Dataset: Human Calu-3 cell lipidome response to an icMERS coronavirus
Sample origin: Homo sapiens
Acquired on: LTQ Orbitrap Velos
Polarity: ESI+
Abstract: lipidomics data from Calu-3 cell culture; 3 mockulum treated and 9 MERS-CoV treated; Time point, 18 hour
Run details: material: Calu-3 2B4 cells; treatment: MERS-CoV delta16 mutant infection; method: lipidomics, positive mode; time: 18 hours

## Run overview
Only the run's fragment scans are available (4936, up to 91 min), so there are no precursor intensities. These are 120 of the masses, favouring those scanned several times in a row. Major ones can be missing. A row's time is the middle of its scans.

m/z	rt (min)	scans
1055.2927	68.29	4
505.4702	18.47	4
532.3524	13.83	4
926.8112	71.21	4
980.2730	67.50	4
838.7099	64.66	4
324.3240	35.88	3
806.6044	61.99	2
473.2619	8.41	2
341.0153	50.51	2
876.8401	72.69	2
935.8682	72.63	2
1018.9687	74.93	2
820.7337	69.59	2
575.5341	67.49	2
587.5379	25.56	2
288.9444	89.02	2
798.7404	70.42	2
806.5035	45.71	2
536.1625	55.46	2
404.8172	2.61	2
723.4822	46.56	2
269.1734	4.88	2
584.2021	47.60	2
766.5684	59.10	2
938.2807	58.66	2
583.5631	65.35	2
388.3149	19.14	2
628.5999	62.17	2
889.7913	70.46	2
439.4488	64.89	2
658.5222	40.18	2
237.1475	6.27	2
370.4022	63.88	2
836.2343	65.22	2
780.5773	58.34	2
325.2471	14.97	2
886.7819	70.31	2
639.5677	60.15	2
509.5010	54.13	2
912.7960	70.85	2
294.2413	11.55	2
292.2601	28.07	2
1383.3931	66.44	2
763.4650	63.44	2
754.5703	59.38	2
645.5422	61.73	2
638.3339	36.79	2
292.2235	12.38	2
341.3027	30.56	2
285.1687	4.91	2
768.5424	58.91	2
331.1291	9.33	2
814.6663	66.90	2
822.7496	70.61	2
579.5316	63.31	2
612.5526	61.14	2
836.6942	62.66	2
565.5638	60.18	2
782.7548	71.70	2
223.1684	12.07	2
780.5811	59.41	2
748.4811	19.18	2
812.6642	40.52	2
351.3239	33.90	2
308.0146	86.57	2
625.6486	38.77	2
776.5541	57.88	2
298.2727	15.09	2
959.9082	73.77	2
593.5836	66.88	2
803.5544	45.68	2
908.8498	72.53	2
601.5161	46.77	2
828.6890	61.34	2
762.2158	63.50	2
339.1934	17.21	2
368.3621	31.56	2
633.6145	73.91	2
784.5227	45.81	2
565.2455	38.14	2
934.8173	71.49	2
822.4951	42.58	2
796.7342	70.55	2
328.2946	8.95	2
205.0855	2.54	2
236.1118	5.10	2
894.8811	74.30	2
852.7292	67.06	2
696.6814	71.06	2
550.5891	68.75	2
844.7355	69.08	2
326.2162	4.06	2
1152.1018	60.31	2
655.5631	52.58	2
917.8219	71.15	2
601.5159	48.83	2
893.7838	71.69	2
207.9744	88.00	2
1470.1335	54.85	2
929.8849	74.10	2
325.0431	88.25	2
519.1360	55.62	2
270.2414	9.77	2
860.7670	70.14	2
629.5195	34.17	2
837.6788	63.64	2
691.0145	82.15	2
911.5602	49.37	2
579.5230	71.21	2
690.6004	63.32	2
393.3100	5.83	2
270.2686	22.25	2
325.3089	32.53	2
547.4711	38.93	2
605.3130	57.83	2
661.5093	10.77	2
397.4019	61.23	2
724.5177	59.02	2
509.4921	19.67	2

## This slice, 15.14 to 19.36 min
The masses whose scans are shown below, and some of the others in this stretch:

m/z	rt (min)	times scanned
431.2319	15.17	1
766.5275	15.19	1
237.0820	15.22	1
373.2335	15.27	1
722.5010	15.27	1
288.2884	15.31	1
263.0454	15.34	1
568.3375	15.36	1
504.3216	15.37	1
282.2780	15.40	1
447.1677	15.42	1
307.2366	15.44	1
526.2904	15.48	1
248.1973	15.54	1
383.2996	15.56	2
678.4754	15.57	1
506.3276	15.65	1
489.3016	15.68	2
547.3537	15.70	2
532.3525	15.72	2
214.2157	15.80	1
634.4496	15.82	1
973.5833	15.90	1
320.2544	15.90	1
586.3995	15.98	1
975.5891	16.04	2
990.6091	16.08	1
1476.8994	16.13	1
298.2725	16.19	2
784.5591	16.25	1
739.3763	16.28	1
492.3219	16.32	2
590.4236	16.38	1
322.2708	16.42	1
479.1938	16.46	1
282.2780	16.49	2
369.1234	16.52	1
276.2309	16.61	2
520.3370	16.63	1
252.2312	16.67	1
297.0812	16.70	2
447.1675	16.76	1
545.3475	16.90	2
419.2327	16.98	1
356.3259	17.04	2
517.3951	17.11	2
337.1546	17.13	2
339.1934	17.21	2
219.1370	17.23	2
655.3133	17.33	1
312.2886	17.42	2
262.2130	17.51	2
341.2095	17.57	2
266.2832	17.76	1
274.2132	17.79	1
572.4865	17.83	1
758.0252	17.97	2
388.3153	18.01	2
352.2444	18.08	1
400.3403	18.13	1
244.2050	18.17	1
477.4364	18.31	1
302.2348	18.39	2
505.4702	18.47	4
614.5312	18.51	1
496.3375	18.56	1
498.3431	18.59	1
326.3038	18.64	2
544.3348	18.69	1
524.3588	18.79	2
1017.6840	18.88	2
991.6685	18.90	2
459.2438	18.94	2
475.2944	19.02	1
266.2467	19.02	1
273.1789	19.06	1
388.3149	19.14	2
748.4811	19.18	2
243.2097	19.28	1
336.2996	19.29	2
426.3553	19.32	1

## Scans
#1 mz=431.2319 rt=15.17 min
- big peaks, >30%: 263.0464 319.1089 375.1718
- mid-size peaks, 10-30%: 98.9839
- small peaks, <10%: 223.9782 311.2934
Mass differences fit C4H8 to 375.1718. Formula candidates: C25H36O4P+, score 0.43.

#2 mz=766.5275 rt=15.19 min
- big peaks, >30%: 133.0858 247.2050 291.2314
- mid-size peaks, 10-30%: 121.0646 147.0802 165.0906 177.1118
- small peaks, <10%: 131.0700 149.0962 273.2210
[M+NH4]+ of C39H72O13; a weak lead is CCCCCCCCCc1ccc(OCCOCCOCCOCCOCCOCCOCCOCCOCCOCCOCCOCCO)cc1 or something close to it. Estimated probability 0.53. Class: Phenol ethers.
Annotated peaks:
121.0646 = C8H9O+
131.0700 = C6H11O3+
133.0858 = C6H13O3+
147.0802 = C10H11O+
149.0962 = C10H13O+
165.0906 = C10H13O2+
177.1118 = C8H17O4+
247.2050 = C17H27O+
273.2210 = C19H29O+
291.2314 = C19H31O2+
Chance of each structure for C39H72O13 [M+NH4]+:
CCCCCCCCCc1ccc(OCCOCCOCCOCCOCCOCCOCCOCCOCCOCCOCCOCCO)cc1, p=36%
CCC(C)CCC(CC)c1ccc(OCCOCCOCCOCCOCCOCCOCCOCCOCCOCCOCCOCCO)cc1, p=4%
CCCCCCC(C)(C)c1ccc(OCCOCCOCCOCCOCCOCCOCCOCCOCCOCCOCCOCCO)cc1, p=3%
not listed, p=57%

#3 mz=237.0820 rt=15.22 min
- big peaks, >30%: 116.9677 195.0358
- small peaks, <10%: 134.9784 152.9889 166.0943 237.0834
Likely inorganic or metal-containing ion. Estimated probability 0.93.

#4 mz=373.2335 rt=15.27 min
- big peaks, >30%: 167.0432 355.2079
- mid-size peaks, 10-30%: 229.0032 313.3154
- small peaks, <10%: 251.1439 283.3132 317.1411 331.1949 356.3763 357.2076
Tentative composition C21H34NaO4+. A better scan would help confirm this. Much of the strong signal is not assigned to this ion.

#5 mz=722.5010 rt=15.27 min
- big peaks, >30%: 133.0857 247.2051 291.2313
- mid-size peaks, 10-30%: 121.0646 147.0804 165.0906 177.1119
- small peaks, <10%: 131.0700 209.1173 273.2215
[M+NH4]+ of C37H68O12; a weak lead is CCCCCCCCCc1ccc(OCCOCCOCCOCCOCCOCCOCCOCCOCCOCCOCCO)cc1 or something close to it. Estimated probability 0.53. Class: Phenol ethers.
Annotated peaks:
121.0646 = C8H9O+
131.0700 = C6H11O3+
133.0857 = C6H13O3+
147.0804 = C10H11O+
165.0906 = C10H13O2+
177.1119 = C8H17O4+
209.1173 = C12H17O3+
247.2051 = C17H27O+
273.2215 = C19H29O+
291.2313 = C19H31O2+
Chance of each structure for C37H68O12 [M+NH4]+:
CCCCCCCCCc1ccc(OCCOCCOCCOCCOCCOCCOCCOCCOCCOCCOCCO)cc1, p=39%
CCCCCCC(C)(C)c1ccc(OCCOCCOCCOCCOCCOCCOCCOCCOCCOCCOCCO)cc1, p=5%
CCC(C)CCC(CC)c1ccc(OCCOCCOCCOCCOCCOCCOCCOCCOCCOCCOCCO)cc1, p=5%
CCCCCC(C)(CC)c1ccc(OCCOCCOCCOCCOCCOCCOCCOCCOCCOCCOCCO)cc1, p=4%
not listed, p=47%

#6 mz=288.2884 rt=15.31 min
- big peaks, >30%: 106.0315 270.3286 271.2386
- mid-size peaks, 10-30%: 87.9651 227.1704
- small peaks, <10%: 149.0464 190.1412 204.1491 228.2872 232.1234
Tentative composition C17H38NO2+. Much of the strong signal is not assigned to this ion.

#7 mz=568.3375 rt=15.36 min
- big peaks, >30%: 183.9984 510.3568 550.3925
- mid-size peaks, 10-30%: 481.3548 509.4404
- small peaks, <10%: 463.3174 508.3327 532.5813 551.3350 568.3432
Tentative composition C30H51NO7P+. A better scan would help confirm this.

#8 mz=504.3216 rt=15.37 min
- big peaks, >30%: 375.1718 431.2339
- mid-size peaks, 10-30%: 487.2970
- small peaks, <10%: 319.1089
Tentative composition C29H47NO4P+. Estimated probability 0.59.
Annotated peaks:
319.1089 = C17H20O4P+
375.1718 = C21H28O4P+
431.2339 = C25H36O4P+ (loss of C4H11N)
487.2970 = C29H44O4P+ (loss of NH3)
Chance of each structure for C29H43O4P [M+NH4]+:
CC(C)(C)c1cc2c(c(C(C)(C)C)c1)OP(=O)(O)Oc1c(cc(C(C)(C)C)cc1C(C)(C)C)C2, p=47%
not listed, p=53%

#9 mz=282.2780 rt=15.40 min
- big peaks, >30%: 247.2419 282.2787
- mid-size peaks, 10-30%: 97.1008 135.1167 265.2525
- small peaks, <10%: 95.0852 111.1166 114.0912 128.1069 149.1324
Tentatively the lipid FA 18:1 amide (C18H35NO, [M+H]+). Estimated probability 0.61.
Annotated peaks:
95.0852 = C7H11+
97.1008 = C7H13+
111.1166 = C8H15+
114.0912 = C6H12NO+
128.1069 = C7H14NO+
135.1167 = C10H15+
149.1324 = C11H17+
247.2419 = C18H31+ (loss of H2O + NH3)
265.2525 = C18H33O+ (loss of NH3)
282.2787 = C18H36NO+ precursor

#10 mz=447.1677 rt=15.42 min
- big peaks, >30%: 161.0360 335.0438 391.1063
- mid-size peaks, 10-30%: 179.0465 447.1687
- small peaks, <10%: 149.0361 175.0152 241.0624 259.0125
Mass differences fit C4H8 to 391.1063. Formula candidates: C20H33O7P2+, score 0.41.

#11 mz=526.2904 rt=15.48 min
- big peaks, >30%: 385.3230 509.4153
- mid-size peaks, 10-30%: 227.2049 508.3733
Tentative composition C27H45NO7P+. A better scan would help confirm this. Much of the strong signal is not assigned to this ion.

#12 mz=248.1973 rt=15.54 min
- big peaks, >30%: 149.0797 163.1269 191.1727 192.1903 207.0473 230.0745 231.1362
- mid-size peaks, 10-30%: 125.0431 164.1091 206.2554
The ion is C14H27NNaO+. Another ion of the same compound would help confirm this. Much of the strong signal is not assigned to this ion.

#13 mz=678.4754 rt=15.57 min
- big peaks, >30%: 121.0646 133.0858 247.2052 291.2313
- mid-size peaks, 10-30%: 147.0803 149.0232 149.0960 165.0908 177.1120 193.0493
Likely formula C35H64O11 ([M+NH4]+, ion C35H68NO11+). Estimated probability 0.81.
Annotated peaks:
121.0646 = C8H9O+
133.0858 = C6H13O3+
147.0803 = C10H11O+
149.0232 = C8H5O3+
149.0960 = C10H13O+
165.0908 = C10H13O2+
177.1120 = C8H17O4+
193.0493 = C10H9O4+
247.2052 = C17H27O+
291.2313 = C19H31O2+
Chance of each structure for C35H64O11 [M+NH4]+:
CCCCCCCCCc1ccc(OCCOCCOCCOCCOCCOCCOCCOCCOCCOCCO)cc1, p=44%
not listed, p=56%

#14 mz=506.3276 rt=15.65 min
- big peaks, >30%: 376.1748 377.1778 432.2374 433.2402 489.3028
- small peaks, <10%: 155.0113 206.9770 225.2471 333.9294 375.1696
Mass differences fit NH3 to 489.3028. Formula candidates: C29H48NO4S+, score 0.49; C23H49NNaO9+, score 0.09.

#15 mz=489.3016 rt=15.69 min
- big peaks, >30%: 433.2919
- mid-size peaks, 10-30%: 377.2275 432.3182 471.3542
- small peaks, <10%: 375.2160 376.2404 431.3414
Tentative composition C29H44O4P+. What was isolated is the M+2 isotope of that ion.

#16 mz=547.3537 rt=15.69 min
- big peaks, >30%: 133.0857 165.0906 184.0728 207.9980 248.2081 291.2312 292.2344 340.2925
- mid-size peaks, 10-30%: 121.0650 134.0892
Fragments with one fitting formula: 133.0857 C6H13O3+, 121.0650 C8H9O+. Commonly read as 133.0857 (polyethylene glycol unit), though other structures fit.

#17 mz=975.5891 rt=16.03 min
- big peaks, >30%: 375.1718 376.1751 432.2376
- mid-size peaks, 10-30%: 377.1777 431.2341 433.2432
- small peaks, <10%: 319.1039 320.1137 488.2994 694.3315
Tentative composition C58H87O8P2+. What was isolated is the M+2 isotope of that ion.

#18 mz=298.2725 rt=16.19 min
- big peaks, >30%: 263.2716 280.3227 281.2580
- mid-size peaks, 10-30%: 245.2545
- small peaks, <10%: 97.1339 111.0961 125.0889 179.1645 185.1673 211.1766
Tentative composition C18H36NO2+. Much of the strong signal is not assigned to this ion.

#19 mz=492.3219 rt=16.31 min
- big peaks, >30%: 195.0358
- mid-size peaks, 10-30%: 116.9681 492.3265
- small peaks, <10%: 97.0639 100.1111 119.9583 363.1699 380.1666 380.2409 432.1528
Tentative composition C28H47NO4P+. Another ion of the same compound would help confirm this. Estimated probability 0.83.
Annotated peaks:
97.0639 = C6H9O+
492.3265 = C28H47NO4P+ precursor

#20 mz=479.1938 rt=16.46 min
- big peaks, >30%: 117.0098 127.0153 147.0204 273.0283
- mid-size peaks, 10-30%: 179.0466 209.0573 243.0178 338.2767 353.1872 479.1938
Likely formula C21H36O8P2 ([M+H]+, ion C21H37O8P2+). Estimated probability 0.81.
Annotated peaks:
127.0153 = C2H8O4P+
147.0204 = C5H8O3P+
179.0466 = C6H12O4P+
209.0573 = C7H14O5P+
243.0178 = C6H13O6P2+
273.0283 = C7H15O7P2+
353.1872 = C19H30O4P+
479.1938 = C21H37O8P2+ precursor
Chance of each structure for C21H36O8P2 [M+H]+:
COP(=O)(OC)OCC1(CO)COP(Oc2ccc(C(C)(C)C)cc2C(C)(C)C)OC1 (in silico), p=13%
not listed, p=87%

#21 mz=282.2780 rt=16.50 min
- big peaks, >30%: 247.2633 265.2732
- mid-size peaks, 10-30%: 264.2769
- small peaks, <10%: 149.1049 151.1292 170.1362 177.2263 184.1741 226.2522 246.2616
Tentative composition C18H36NO+. Much of the strong signal is not assigned to this ion.

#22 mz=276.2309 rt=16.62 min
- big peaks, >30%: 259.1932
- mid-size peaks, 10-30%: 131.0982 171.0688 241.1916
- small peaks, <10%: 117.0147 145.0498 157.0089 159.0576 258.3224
Tentative composition C18H30NO+. A better scan would help confirm this.

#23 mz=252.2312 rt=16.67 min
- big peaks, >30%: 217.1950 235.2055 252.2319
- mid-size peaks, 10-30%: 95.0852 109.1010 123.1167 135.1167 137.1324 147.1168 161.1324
Likely formula C16H29NO ([M+H]+, ion C16H30NO+). Estimated probability 0.85. Class: Fatty Acyls.
Annotated peaks:
95.0852 = C7H11+
109.1010 = C8H13+
123.1167 = C9H15+
135.1167 = C10H15+
137.1324 = C10H17+
217.1950 = C16H25+ (loss of H2O + NH3)
235.2055 = C16H27O+ (loss of NH3)
252.2319 = C16H30NO+ precursor

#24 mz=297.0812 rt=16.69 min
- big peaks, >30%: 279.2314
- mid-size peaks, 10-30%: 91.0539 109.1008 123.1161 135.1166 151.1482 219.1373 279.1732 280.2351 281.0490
Fragments with one fitting formula: 91.0539 C7H7+. Commonly read as 91.0539 (benzyl or tropylium), though other structures fit.

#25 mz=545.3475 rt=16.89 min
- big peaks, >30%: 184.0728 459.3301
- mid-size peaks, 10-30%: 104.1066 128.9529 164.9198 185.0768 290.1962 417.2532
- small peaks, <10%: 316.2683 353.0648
Tentative composition C31H50N2O4P+. Another ion of the same compound would help confirm this. Estimated probability 0.57.
Annotated peaks:
104.1066 = C5H14NO+
184.0728 = C5H15NO4P+
417.2532 = C25H38O3P+

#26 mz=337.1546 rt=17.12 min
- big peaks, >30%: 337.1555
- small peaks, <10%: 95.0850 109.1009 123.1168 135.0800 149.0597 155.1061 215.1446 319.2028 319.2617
Fragments with one fitting formula: 123.1168 C9H15+, 109.1009 C8H13+, 95.0850 C7H11+.

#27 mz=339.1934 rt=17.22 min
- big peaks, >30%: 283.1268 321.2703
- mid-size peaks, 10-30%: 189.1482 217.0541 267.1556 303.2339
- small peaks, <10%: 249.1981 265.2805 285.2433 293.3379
The ion is C22H27O3+. A better scan would help confirm this. Much of the strong signal is not assigned to this ion.

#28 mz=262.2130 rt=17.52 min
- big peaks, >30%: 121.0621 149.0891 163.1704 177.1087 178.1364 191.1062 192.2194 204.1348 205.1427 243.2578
No confident match or formula.

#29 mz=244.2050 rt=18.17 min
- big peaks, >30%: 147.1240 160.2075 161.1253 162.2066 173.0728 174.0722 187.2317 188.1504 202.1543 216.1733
Unknown.

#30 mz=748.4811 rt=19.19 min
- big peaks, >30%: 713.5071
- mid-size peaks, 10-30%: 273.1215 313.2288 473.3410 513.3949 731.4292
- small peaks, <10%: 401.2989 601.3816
Tentative composition C38H70NO13+. A better scan would help confirm this. Much of the strong signal is not assigned to this ion.

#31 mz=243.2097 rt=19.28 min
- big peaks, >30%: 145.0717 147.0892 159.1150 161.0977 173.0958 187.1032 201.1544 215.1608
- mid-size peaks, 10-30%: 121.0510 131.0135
The ion is C18H27+. A better scan would help confirm this. Much of the strong signal is not assigned to this ion.

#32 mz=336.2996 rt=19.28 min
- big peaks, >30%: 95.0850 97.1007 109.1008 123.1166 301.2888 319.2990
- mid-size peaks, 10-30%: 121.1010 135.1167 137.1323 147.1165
Fragments with one fitting formula: 147.1165 C11H15+, 137.1323 C10H17+, 135.1167 C10H15+, 123.1166 C9H15+, 121.1010 C9H13+, 109.1008 C8H13+, 97.1007 C7H13+, 95.0850 C7H11+.

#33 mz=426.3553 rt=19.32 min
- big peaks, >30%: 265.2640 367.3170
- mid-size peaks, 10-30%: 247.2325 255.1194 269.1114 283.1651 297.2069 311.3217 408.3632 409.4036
The ion is C25H48NO4+. A better scan would help confirm this.

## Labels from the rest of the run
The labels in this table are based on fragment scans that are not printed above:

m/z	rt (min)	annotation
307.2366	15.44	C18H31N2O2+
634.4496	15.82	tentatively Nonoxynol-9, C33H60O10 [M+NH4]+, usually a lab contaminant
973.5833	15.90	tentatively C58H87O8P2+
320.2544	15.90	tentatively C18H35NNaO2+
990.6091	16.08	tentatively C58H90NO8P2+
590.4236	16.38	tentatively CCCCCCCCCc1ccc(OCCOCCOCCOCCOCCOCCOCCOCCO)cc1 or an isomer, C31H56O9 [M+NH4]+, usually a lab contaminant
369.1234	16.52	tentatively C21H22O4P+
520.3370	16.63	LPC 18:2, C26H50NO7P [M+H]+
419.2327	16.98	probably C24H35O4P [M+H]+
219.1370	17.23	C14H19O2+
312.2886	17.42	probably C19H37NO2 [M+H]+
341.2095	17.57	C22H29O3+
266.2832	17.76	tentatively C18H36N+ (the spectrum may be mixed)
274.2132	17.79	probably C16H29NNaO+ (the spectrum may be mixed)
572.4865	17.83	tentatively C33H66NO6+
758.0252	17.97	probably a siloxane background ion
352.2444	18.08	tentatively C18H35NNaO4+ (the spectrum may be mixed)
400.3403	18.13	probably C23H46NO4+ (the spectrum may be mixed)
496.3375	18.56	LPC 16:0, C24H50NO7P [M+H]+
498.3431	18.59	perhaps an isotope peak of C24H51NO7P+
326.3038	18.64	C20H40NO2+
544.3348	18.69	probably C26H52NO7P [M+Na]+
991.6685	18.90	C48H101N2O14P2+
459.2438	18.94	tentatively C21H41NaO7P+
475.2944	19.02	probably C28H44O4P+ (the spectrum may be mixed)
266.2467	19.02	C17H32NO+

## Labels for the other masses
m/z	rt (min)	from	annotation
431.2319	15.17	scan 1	unassigned
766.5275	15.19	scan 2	tentatively CCCCCCCCCc1ccc(OCCOCCOCCOCCOCCOCCOCCOCCOCCOCCOCCOCCO)cc1 or an isomer, C39H72O13 [M+NH4]+, usually a lab contaminant
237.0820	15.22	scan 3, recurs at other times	probably an inorganic or metal-containing ion (perhaps background, or a peak's tail)
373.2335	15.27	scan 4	tentatively C21H34NaO4+ (the spectrum may be mixed)
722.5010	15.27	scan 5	tentatively CCCCCCCCCc1ccc(OCCOCCOCCOCCOCCOCCOCCOCCOCCOCCOCCO)cc1 or an isomer, C37H68O12 [M+NH4]+, usually a lab contaminant
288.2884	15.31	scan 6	tentatively C17H38NO2+ (the spectrum may be mixed)
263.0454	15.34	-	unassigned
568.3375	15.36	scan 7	tentatively C30H51NO7P+
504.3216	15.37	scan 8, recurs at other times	tentatively C29H47NO4P+ (perhaps background, or a peak's tail)
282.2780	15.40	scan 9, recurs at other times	tentatively FA 18:1 amide, C18H35NO [M+H]+, usually a lab contaminant (perhaps background, or a peak's tail)
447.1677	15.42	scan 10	unassigned
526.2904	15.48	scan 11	tentatively C27H45NO7P+ (the spectrum may be mixed)
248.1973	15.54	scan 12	probably C14H27NNaO+ (the spectrum may be mixed)
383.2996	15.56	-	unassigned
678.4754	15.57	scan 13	probably C35H64O11 [M+NH4]+
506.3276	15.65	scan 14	unassigned
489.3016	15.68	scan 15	perhaps an isotope peak of C29H44O4P+
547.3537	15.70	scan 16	unassigned
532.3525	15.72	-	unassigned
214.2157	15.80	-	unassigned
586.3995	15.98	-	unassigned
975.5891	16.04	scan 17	perhaps an isotope peak of C58H87O8P2+
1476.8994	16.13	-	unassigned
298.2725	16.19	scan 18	tentatively C18H36NO2+ (the spectrum may be mixed)
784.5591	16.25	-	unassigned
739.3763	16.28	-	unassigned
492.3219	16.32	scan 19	tentatively C28H47NO4P+
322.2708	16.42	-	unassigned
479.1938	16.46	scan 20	probably C21H36O8P2 [M+H]+
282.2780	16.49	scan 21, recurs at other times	tentatively C18H36NO+ (the spectrum may be mixed) (perhaps background, or a peak's tail)
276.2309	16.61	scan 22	tentatively C18H30NO+
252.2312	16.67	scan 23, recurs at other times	probably C16H29NO [M+H]+ (perhaps background, or a peak's tail)
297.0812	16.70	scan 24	unassigned
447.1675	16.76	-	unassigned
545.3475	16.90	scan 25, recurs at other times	tentatively C31H50N2O4P+ (perhaps background, or a peak's tail)
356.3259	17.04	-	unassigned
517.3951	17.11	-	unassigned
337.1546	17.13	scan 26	unassigned
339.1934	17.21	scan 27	probably C22H27O3+ (the spectrum may be mixed)
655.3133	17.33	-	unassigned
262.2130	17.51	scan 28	unassigned
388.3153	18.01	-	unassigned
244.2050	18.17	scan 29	unassigned
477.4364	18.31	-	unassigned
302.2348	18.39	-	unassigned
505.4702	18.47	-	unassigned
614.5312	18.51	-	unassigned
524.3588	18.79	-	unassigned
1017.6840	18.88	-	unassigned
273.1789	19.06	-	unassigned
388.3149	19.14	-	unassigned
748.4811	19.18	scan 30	tentatively C38H70NO13+ (the spectrum may be mixed)
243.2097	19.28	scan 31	probably C18H27+ (the spectrum may be mixed)
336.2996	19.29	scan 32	unassigned
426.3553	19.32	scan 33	probably C25H48NO4+